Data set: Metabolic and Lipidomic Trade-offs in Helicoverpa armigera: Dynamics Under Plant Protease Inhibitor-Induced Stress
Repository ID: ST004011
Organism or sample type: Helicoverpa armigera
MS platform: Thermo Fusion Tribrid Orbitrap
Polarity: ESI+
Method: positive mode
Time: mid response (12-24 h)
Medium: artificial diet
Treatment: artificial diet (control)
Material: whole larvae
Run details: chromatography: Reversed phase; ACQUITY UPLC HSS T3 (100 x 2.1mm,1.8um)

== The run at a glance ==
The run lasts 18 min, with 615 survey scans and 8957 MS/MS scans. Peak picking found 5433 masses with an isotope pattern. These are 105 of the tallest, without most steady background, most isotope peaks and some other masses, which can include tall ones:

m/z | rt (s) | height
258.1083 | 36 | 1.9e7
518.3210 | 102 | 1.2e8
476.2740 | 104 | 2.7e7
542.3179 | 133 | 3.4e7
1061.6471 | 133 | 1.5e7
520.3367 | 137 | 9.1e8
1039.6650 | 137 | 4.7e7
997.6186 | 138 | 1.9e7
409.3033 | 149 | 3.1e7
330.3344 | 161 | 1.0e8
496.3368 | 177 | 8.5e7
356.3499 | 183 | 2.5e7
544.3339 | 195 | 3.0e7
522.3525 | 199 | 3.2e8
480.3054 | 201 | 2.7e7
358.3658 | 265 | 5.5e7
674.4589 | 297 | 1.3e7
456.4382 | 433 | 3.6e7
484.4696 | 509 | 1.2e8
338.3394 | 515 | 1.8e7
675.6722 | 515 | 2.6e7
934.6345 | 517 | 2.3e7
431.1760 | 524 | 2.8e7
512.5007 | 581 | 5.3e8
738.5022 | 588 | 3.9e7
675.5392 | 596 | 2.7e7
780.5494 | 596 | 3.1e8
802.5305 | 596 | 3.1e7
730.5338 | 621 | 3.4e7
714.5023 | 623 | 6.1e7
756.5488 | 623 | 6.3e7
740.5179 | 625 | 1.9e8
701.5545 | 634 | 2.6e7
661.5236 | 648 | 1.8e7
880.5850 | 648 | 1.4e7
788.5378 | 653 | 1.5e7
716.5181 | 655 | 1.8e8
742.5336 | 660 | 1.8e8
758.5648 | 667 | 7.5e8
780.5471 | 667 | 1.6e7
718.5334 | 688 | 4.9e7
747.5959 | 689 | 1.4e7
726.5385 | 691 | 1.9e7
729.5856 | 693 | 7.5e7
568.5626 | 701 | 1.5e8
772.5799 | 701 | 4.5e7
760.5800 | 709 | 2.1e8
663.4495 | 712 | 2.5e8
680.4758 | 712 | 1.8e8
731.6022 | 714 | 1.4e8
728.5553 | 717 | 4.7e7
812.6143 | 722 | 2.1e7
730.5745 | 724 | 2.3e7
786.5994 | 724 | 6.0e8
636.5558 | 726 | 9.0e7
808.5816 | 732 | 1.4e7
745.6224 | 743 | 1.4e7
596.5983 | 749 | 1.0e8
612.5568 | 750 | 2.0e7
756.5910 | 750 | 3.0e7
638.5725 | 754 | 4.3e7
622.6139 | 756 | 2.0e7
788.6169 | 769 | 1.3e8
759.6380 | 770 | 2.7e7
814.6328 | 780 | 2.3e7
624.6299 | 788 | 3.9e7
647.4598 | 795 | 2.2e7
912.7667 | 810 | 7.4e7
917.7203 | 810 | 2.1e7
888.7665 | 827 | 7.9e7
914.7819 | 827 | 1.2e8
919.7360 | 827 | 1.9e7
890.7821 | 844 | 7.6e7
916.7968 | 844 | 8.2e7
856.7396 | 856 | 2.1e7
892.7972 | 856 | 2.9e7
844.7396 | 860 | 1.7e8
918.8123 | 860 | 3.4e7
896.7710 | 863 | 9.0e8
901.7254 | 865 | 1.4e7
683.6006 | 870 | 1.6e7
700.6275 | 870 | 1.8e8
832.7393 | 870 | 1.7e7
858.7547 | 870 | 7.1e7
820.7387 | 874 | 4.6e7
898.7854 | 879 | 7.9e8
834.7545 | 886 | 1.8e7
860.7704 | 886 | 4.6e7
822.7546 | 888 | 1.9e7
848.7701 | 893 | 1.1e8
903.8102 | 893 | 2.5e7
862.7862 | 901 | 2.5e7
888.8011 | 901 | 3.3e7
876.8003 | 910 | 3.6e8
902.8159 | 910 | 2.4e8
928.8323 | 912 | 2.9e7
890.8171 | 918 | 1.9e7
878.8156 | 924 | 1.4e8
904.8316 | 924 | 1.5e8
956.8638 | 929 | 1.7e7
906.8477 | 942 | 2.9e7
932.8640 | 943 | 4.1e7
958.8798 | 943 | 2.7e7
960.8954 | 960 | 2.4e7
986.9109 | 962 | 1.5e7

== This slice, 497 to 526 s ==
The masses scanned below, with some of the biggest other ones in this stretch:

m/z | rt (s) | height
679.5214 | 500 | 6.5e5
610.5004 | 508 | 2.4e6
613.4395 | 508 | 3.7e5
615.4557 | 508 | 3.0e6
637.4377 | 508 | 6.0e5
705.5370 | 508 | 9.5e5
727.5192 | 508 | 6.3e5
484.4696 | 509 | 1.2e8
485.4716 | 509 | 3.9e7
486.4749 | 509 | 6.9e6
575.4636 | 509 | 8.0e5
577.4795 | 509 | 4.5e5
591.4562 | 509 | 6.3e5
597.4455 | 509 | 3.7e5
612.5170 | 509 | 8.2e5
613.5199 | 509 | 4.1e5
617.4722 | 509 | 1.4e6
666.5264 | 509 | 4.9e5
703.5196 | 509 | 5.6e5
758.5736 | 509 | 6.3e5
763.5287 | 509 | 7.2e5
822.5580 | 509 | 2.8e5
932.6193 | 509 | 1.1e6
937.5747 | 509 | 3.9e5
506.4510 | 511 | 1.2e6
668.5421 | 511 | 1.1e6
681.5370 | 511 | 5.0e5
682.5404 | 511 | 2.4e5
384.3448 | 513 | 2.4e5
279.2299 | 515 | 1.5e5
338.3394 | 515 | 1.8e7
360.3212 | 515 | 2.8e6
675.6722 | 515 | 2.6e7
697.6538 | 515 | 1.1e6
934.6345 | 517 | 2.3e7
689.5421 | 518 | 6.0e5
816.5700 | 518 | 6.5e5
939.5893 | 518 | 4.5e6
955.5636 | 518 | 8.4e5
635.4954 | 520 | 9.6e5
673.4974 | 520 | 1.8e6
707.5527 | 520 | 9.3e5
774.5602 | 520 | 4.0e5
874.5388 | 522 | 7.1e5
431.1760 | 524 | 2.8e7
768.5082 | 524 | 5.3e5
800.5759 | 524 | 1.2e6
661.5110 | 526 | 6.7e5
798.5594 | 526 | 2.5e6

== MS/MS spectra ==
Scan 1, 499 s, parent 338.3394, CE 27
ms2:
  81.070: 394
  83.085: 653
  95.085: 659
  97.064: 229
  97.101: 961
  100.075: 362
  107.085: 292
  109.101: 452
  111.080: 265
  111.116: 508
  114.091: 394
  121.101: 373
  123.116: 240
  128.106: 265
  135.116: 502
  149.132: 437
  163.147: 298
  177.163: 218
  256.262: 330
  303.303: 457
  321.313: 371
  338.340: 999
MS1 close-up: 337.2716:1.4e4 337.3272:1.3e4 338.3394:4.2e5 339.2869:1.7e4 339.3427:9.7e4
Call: The ion is C22H44NO+. Class: Fatty Acyls.
Fragment ions: m/z 81.070 C6H9+; m/z 83.085 C6H11+; m/z 95.085 C7H11+; m/z 97.064 C6H9O+; m/z 97.101 C7H13+; m/z 100.075 C5H10NO+; m/z 107.085 C8H11+; m/z 109.101 C8H13+; m/z 111.080 C7H11O+; m/z 111.116 C8H15+; m/z 114.091 C6H12NO+; m/z 121.101 C9H13+; m/z 123.116 C9H15+; m/z 128.106 C7H14NO+; m/z 135.116 C10H15+; m/z 149.132 C11H17+; m/z 163.147 C12H19+; m/z 177.163 C13H21+; m/z 256.262 C16H34NO+ loss of C6H10; m/z 303.303 C22H39+ loss of H2O + NH3; m/z 321.313 C22H41O+ loss of NH3; m/z 338.340 precursor

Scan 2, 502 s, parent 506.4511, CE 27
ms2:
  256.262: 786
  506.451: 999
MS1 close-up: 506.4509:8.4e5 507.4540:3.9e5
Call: The ion is C30H61NNaO3+. This ion alone may not settle the call.
Fragment ions: m/z 256.262 C16H34NO+; m/z 506.451 precursor

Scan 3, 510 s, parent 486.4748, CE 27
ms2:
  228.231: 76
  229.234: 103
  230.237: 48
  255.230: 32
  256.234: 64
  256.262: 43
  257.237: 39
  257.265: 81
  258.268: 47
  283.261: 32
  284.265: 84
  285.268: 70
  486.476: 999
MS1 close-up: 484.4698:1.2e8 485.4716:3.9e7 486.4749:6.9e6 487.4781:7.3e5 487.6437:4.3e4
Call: Best ion formula, uncertain: C30H62NO3+. The selected precursor is its M+2 isotope peak.

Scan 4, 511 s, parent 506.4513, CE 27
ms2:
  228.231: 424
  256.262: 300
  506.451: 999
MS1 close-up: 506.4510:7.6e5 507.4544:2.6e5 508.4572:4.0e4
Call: Best ion formula, uncertain: C30H61NNaO3+. This ion alone may not settle the call.
Fragment ions: m/z 228.231 C14H30NO+; m/z 256.262 C16H34NO+; m/z 506.451 precursor

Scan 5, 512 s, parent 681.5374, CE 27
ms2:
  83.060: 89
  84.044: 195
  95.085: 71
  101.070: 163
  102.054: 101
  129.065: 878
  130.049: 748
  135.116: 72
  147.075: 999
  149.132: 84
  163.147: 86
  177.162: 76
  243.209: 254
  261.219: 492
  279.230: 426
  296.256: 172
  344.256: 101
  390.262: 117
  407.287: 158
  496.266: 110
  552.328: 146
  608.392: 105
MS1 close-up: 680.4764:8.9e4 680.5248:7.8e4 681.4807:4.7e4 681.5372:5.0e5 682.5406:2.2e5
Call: Best ion formula, uncertain: C39H73N2O7+. Class: Carboxylic acids and derivatives.
Fragment ions: m/z 83.060 C4H7N2+; m/z 84.044 C4H6NO+; m/z 95.085 C7H11+; m/z 101.070 C4H9N2O+; m/z 102.054 C4H8NO2+; m/z 129.065 C5H9N2O2+; m/z 130.049 C5H8NO3+; m/z 135.116 C10H15+; m/z 147.075 C5H11N2O3+; m/z 149.132 C11H17+; m/z 163.147 C12H19+; m/z 177.162 C13H21+; m/z 243.209 C18H27+; m/z 261.219 C18H29O+; m/z 279.230 C18H31O2+; m/z 296.256 C18H34NO2+; m/z 344.256 C22H34NO2+; m/z 407.287 C23H39N2O4+

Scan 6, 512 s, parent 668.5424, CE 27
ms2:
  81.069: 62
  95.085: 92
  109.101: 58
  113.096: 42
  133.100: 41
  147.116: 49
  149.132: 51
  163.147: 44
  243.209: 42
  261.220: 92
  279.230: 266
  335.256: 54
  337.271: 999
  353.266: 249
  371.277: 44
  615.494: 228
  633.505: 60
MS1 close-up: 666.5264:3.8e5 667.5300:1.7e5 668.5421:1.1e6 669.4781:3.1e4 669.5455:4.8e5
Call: Best ion formula, uncertain: C39H74NO7+.
Fragment ions: m/z 81.069 C6H9+; m/z 95.085 C7H11+; m/z 109.101 C8H13+; m/z 113.096 C7H13O+; m/z 133.100 C10H13+; m/z 147.116 C11H15+; m/z 149.132 C11H17+; m/z 163.147 C12H19+; m/z 243.209 C18H27+; m/z 261.220 C18H29O+; m/z 279.230 C18H31O2+; m/z 335.256 C21H35O3+; m/z 337.271 C21H37O3+; m/z 353.266 C21H37O4+; m/z 371.277 C21H39O5+; m/z 615.494 C39H67O5+ loss of 2 H2O + NH3; m/z 633.505 C39H69O6+ loss of H2O + NH3

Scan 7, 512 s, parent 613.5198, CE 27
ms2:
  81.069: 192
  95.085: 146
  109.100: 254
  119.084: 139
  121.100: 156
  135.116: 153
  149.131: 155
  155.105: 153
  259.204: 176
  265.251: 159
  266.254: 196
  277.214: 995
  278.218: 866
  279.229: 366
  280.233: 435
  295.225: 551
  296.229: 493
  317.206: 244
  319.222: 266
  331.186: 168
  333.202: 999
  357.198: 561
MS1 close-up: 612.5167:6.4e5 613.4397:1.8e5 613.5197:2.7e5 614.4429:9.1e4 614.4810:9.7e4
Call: Ion C36H70NO6+, likely [M+NH4]+ of C36H66O6; structure open. The selected precursor is its M+1 isotope peak.

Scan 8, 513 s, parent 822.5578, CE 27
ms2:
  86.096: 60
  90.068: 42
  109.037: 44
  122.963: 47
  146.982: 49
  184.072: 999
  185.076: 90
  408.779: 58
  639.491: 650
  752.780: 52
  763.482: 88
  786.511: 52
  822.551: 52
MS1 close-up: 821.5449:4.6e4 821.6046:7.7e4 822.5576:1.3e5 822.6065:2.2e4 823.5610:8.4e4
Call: Best ion formula, uncertain: C44H82NNaO9P+. Class: Glycerophospholipids. This ion alone may not settle the call.
Fragment ions: m/z 86.096 C5H12N+; m/z 763.482 C41H73NaO9P+ loss of C3H9N; m/z 822.551 precursor

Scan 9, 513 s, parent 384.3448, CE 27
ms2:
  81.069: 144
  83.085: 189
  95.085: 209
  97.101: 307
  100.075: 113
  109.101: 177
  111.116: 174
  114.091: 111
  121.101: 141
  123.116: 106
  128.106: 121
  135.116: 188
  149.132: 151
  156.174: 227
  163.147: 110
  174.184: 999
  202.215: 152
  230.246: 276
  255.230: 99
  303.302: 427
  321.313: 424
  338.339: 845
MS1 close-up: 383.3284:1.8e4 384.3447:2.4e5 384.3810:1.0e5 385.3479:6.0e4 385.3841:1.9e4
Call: Ion C23H46NO3+, likely [M+H]+ of C23H45NO3; structure open. A better scan would help confirm this.
Fragment ions: m/z 81.069 C6H9+; m/z 83.085 C6H11+; m/z 95.085 C7H11+; m/z 97.101 C7H13+; m/z 100.075 C5H10NO+; m/z 109.101 C8H13+; m/z 111.116 C8H15+; m/z 114.091 C6H12NO+; m/z 121.101 C9H13+; m/z 123.116 C9H15+; m/z 128.106 C7H14NO+; m/z 135.116 C10H15+; m/z 149.132 C11H17+; m/z 156.174 C10H22N+; m/z 163.147 C12H19+; m/z 174.184 C10H24NO+; m/z 202.215 C12H28NO+ loss of C11H18O2; m/z 230.246 C14H32NO+ loss of C9H14O2; m/z 255.230 C16H31O2+ loss of C7H15NO; m/z 303.302 C22H39+; m/z 321.313 C22H41O+ loss of CH5NO2; m/z 338.339 C22H44NO+ loss of CH2O2
Ranked candidates for C23H45NO3 [M+H]+: 0.13 23-amino-23-oxotricosanoic acid, NC(=O)CCCCCCCCCCCCCCCCCCCCCC(=O)O; 0.87 not listed

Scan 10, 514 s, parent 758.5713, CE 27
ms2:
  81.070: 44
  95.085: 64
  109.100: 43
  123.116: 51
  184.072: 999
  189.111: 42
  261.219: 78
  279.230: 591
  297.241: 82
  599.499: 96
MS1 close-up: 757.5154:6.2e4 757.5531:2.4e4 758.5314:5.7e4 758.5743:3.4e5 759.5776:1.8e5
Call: Lipid: PC 34:2 (C42H80NO8P, [M+H]+).
Fragment ions: m/z 81.070 C6H9+; m/z 95.085 C7H11+; m/z 109.100 C8H13+; m/z 123.116 C9H15+; m/z 184.072 C5H15NO4P+; m/z 189.111 C9H17O4+; m/z 261.219 C18H29O+; m/z 279.230 C18H31O2+; m/z 297.241 C18H33O3+

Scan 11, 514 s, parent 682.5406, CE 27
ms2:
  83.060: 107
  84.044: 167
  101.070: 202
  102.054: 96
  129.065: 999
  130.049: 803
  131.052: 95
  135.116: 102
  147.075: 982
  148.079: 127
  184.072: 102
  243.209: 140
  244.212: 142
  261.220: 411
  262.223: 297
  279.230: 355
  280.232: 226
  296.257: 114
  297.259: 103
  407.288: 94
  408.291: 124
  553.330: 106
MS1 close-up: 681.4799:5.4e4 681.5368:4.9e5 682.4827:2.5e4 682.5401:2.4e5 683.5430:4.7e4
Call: Low-mass fragments fit 102.054 C4H8NO2+, 101.070 C4H9N2O+. Formula: undetermined. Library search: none.

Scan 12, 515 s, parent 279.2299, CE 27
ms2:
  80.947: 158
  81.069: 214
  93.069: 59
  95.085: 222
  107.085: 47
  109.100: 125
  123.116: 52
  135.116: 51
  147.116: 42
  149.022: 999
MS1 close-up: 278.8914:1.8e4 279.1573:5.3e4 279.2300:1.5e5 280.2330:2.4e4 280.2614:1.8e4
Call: Best ion formula, uncertain: C18H31O2+. Much of the strong signal is not assigned to this ion.

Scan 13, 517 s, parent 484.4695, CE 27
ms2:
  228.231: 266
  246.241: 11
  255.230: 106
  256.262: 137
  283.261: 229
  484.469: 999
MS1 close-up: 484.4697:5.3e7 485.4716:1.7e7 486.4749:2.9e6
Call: Best ion formula, uncertain: C30H62NO3+. Class: Fatty Acyls.
Fragment ions: m/z 228.231 C14H30NO+; m/z 246.241 C14H32NO2+; m/z 255.230 C16H31O2+; m/z 256.262 C16H34NO+; m/z 283.261 C18H35O2+; m/z 484.469 precursor
Ranked candidates for C30H61NO3 [M+H]+: 0.10 CCCCCCCCCCCCCCCC(=O)OCCN(CCO)CCCCCCCCCC (in silico); 0.90 not listed

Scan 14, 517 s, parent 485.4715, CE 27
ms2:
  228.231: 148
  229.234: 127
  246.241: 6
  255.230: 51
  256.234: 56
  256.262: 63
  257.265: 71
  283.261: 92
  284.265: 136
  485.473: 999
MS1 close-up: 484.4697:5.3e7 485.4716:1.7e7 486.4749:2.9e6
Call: Best ion formula, uncertain: C30H62NO3+. The selected precursor is its M+1 isotope peak.

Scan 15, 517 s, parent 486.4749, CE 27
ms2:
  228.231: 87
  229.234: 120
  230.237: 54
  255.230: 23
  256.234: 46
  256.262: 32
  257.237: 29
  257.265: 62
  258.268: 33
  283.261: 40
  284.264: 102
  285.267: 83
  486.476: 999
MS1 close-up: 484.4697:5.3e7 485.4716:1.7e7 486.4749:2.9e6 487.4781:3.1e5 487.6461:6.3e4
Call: Best ion formula, uncertain: C30H62NO3+. The selected precursor is its M+2 isotope peak.

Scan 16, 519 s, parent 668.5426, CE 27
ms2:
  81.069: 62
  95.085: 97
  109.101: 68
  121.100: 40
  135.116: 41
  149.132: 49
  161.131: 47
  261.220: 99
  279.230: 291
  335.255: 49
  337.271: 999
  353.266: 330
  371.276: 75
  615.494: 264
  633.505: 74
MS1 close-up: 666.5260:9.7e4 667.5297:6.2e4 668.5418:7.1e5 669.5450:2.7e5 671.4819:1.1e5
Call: Best ion formula, uncertain: C39H74NO7+.
Fragment ions: m/z 81.069 C6H9+; m/z 95.085 C7H11+; m/z 109.101 C8H13+; m/z 121.100 C9H13+; m/z 135.116 C10H15+; m/z 149.132 C11H17+; m/z 161.131 C12H17+; m/z 261.220 C18H29O+; m/z 279.230 C18H31O2+; m/z 335.255 C21H35O3+; m/z 337.271 C21H37O3+; m/z 353.266 C21H37O4+; m/z 371.276 C21H39O5+; m/z 615.494 C39H67O5+ loss of 2 H2O + NH3; m/z 633.505 C39H69O6+ loss of H2O + NH3

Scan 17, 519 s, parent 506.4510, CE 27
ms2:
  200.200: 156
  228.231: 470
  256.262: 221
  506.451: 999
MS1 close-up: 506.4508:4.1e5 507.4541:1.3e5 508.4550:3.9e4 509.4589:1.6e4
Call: Best ion formula, uncertain: C30H61NNaO3+. This ion alone may not settle the call.
Fragment ions: m/z 200.200 C12H26NO+; m/z 228.231 C14H30NO+; m/z 256.262 C16H34NO+; m/z 506.451 precursor

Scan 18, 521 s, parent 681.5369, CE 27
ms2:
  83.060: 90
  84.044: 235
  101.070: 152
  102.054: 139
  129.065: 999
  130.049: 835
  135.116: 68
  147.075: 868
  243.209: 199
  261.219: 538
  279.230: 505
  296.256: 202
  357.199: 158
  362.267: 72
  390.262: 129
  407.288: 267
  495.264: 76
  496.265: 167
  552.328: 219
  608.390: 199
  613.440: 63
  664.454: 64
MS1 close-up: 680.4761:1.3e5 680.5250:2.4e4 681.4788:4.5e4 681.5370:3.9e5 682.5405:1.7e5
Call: Best ion formula, uncertain: C39H73N2O7+. Class: Carboxylic acids and derivatives.
Fragment ions: m/z 83.060 C4H7N2+; m/z 84.044 C4H6NO+; m/z 101.070 C4H9N2O+; m/z 102.054 C4H8NO2+; m/z 129.065 C5H9N2O2+; m/z 130.049 C5H8NO3+; m/z 135.116 C10H15+; m/z 147.075 C5H11N2O3+; m/z 243.209 C18H27+; m/z 261.219 C18H29O+; m/z 279.230 C18H31O2+; m/z 296.256 C18H34NO2+; m/z 357.199 C17H29N2O6+; m/z 362.267 C22H36NO3+; m/z 407.288 C23H39N2O4+

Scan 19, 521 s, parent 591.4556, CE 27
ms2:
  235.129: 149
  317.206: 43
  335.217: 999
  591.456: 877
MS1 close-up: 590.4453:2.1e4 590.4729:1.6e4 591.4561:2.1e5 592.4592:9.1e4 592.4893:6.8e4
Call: Ion C34H64NaO6+, likely [M+Na]+ of C34H64O6; structure open. Class: Fatty Acyls. This ion alone may not settle the call.
Fragment ions: m/z 335.217 C18H32NaO4+; m/z 591.456 precursor

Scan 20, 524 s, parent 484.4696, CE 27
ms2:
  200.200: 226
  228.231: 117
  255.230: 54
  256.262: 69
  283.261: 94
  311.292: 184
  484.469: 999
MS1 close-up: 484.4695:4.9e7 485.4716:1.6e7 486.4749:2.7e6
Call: Best ion formula, uncertain: C30H62NO3+. A better scan would help confirm this.
Fragment ions: m/z 200.200 C12H26NO+; m/z 228.231 C14H30NO+; m/z 255.230 C16H31O2+; m/z 256.262 C16H34NO+; m/z 283.261 C18H35O2+; m/z 311.292 C20H39O2+ loss of C10H23NO; m/z 484.469 precursor

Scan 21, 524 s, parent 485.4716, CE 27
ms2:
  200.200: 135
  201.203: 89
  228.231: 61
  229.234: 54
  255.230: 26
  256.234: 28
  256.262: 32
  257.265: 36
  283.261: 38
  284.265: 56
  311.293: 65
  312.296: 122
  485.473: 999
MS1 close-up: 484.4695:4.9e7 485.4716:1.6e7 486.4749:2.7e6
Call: Best ion formula, uncertain: C30H62NO3+. The selected precursor is its M+1 isotope peak.

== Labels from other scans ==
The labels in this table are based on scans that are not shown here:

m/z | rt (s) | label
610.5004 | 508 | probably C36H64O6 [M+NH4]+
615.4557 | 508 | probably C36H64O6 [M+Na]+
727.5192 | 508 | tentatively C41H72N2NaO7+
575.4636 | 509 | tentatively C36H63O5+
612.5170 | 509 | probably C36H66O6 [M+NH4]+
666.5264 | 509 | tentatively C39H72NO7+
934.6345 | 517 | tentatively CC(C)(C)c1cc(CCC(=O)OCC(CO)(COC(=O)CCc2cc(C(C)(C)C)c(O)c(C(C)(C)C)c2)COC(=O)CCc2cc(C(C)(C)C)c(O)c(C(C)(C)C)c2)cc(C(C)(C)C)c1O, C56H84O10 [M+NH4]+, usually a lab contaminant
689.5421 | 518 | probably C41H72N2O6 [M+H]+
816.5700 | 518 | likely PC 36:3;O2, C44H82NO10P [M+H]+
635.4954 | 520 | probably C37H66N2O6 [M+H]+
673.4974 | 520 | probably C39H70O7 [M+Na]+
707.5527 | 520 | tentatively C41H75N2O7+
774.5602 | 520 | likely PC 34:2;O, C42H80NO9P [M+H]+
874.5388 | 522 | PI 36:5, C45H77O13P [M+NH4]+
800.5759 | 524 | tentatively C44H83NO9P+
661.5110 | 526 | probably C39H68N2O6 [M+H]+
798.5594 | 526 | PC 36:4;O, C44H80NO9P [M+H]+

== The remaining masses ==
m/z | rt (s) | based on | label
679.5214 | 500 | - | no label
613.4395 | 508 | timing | probably [M+2Na-H]+ of the molecule that gives 591.4562 (C34H64O6)
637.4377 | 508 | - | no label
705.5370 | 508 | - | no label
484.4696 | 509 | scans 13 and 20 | tentatively C30H62NO3+
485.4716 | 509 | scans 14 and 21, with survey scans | probably an isotope peak of 484.4696
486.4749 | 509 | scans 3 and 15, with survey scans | probably an isotope peak of 484.4696
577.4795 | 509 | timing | probably [M+H-H2O]+ of the molecule that gives 612.5170 (C36H66O6)
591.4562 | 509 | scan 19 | probably C34H64O6 [M+Na]+
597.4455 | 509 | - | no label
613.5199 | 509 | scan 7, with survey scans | probably an isotope peak of 612.5170
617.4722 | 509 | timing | probably [M+Na]+ of the molecule that gives 612.5170 (C36H66O6)
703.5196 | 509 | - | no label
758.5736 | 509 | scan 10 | PC 34:2, C42H80NO8P [M+H]+
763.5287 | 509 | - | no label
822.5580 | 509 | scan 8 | tentatively C44H82NNaO9P+
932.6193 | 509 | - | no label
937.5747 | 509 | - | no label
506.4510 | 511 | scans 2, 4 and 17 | probably C30H61NNaO3+
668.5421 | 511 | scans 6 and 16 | tentatively C39H74NO7+
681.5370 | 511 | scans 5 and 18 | tentatively C39H73N2O7+
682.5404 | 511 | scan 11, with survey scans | probably an isotope peak of 681.5370
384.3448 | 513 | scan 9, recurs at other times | probably C23H45NO3 [M+H]+ (perhaps background, or a peak's tail)
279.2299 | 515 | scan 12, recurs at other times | tentatively C18H31O2+ (the spectrum may be mixed) (perhaps background, or a peak's tail)
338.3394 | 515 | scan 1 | C22H44NO+, which with 360.3212, 675.6722 and 697.6538 fits [M+H]+ of C22H43NO
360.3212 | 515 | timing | probably [M+Na]+ of the molecule that gives 338.3394 (C22H43NO)
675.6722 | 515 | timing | probably [2M+H]+ of the molecule that gives 338.3394 (C22H43NO)
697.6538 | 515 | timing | probably [2M+Na]+ of the molecule that gives 338.3394 (C22H43NO)
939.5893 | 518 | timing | probably [M+Na]+ of the molecule that gives 934.6345 (C56H84O10), usually a lab contaminant
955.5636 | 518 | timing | probably [M+K]+ of the molecule that gives 934.6345 (C56H84O10), usually a lab contaminant
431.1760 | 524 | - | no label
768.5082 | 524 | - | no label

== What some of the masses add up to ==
- At 509 s, 2 masses probably come from one molecule, C34H64O6: 591.4562 [M+Na]+ and 613.4395 [M+2Na-H]+.
- At 509 s, 3 masses probably come from one molecule, C36H66O6: 612.5170 [M+NH4]+, 617.4722 [M+Na]+ and 577.4795 [M+H-H2O]+.
- At 515 s, 4 masses probably come from one molecule, C22H43NO: 338.3394 [M+H]+, 360.3212 [M+Na]+, 675.6722 [2M+H]+ and 697.6538 [2M+Na]+.
- At 517 s, 3 masses probably come from one molecule, tentatively CC(C)(C)c1cc(CCC(=O)OCC(CO)(COC(=O)CCc2cc(C(C)(C)C)c(O)c(C(C)(C)C)c2)COC(=O)CCc2cc(C(C)(C)C)c(O)c(C(C)(C)C)c2)cc(C(C)(C)C)c1O (C56H84O10), usually a lab contaminant: 934.6345 [M+NH4]+, 939.5893 [M+Na]+ and 955.5636 [M+K]+.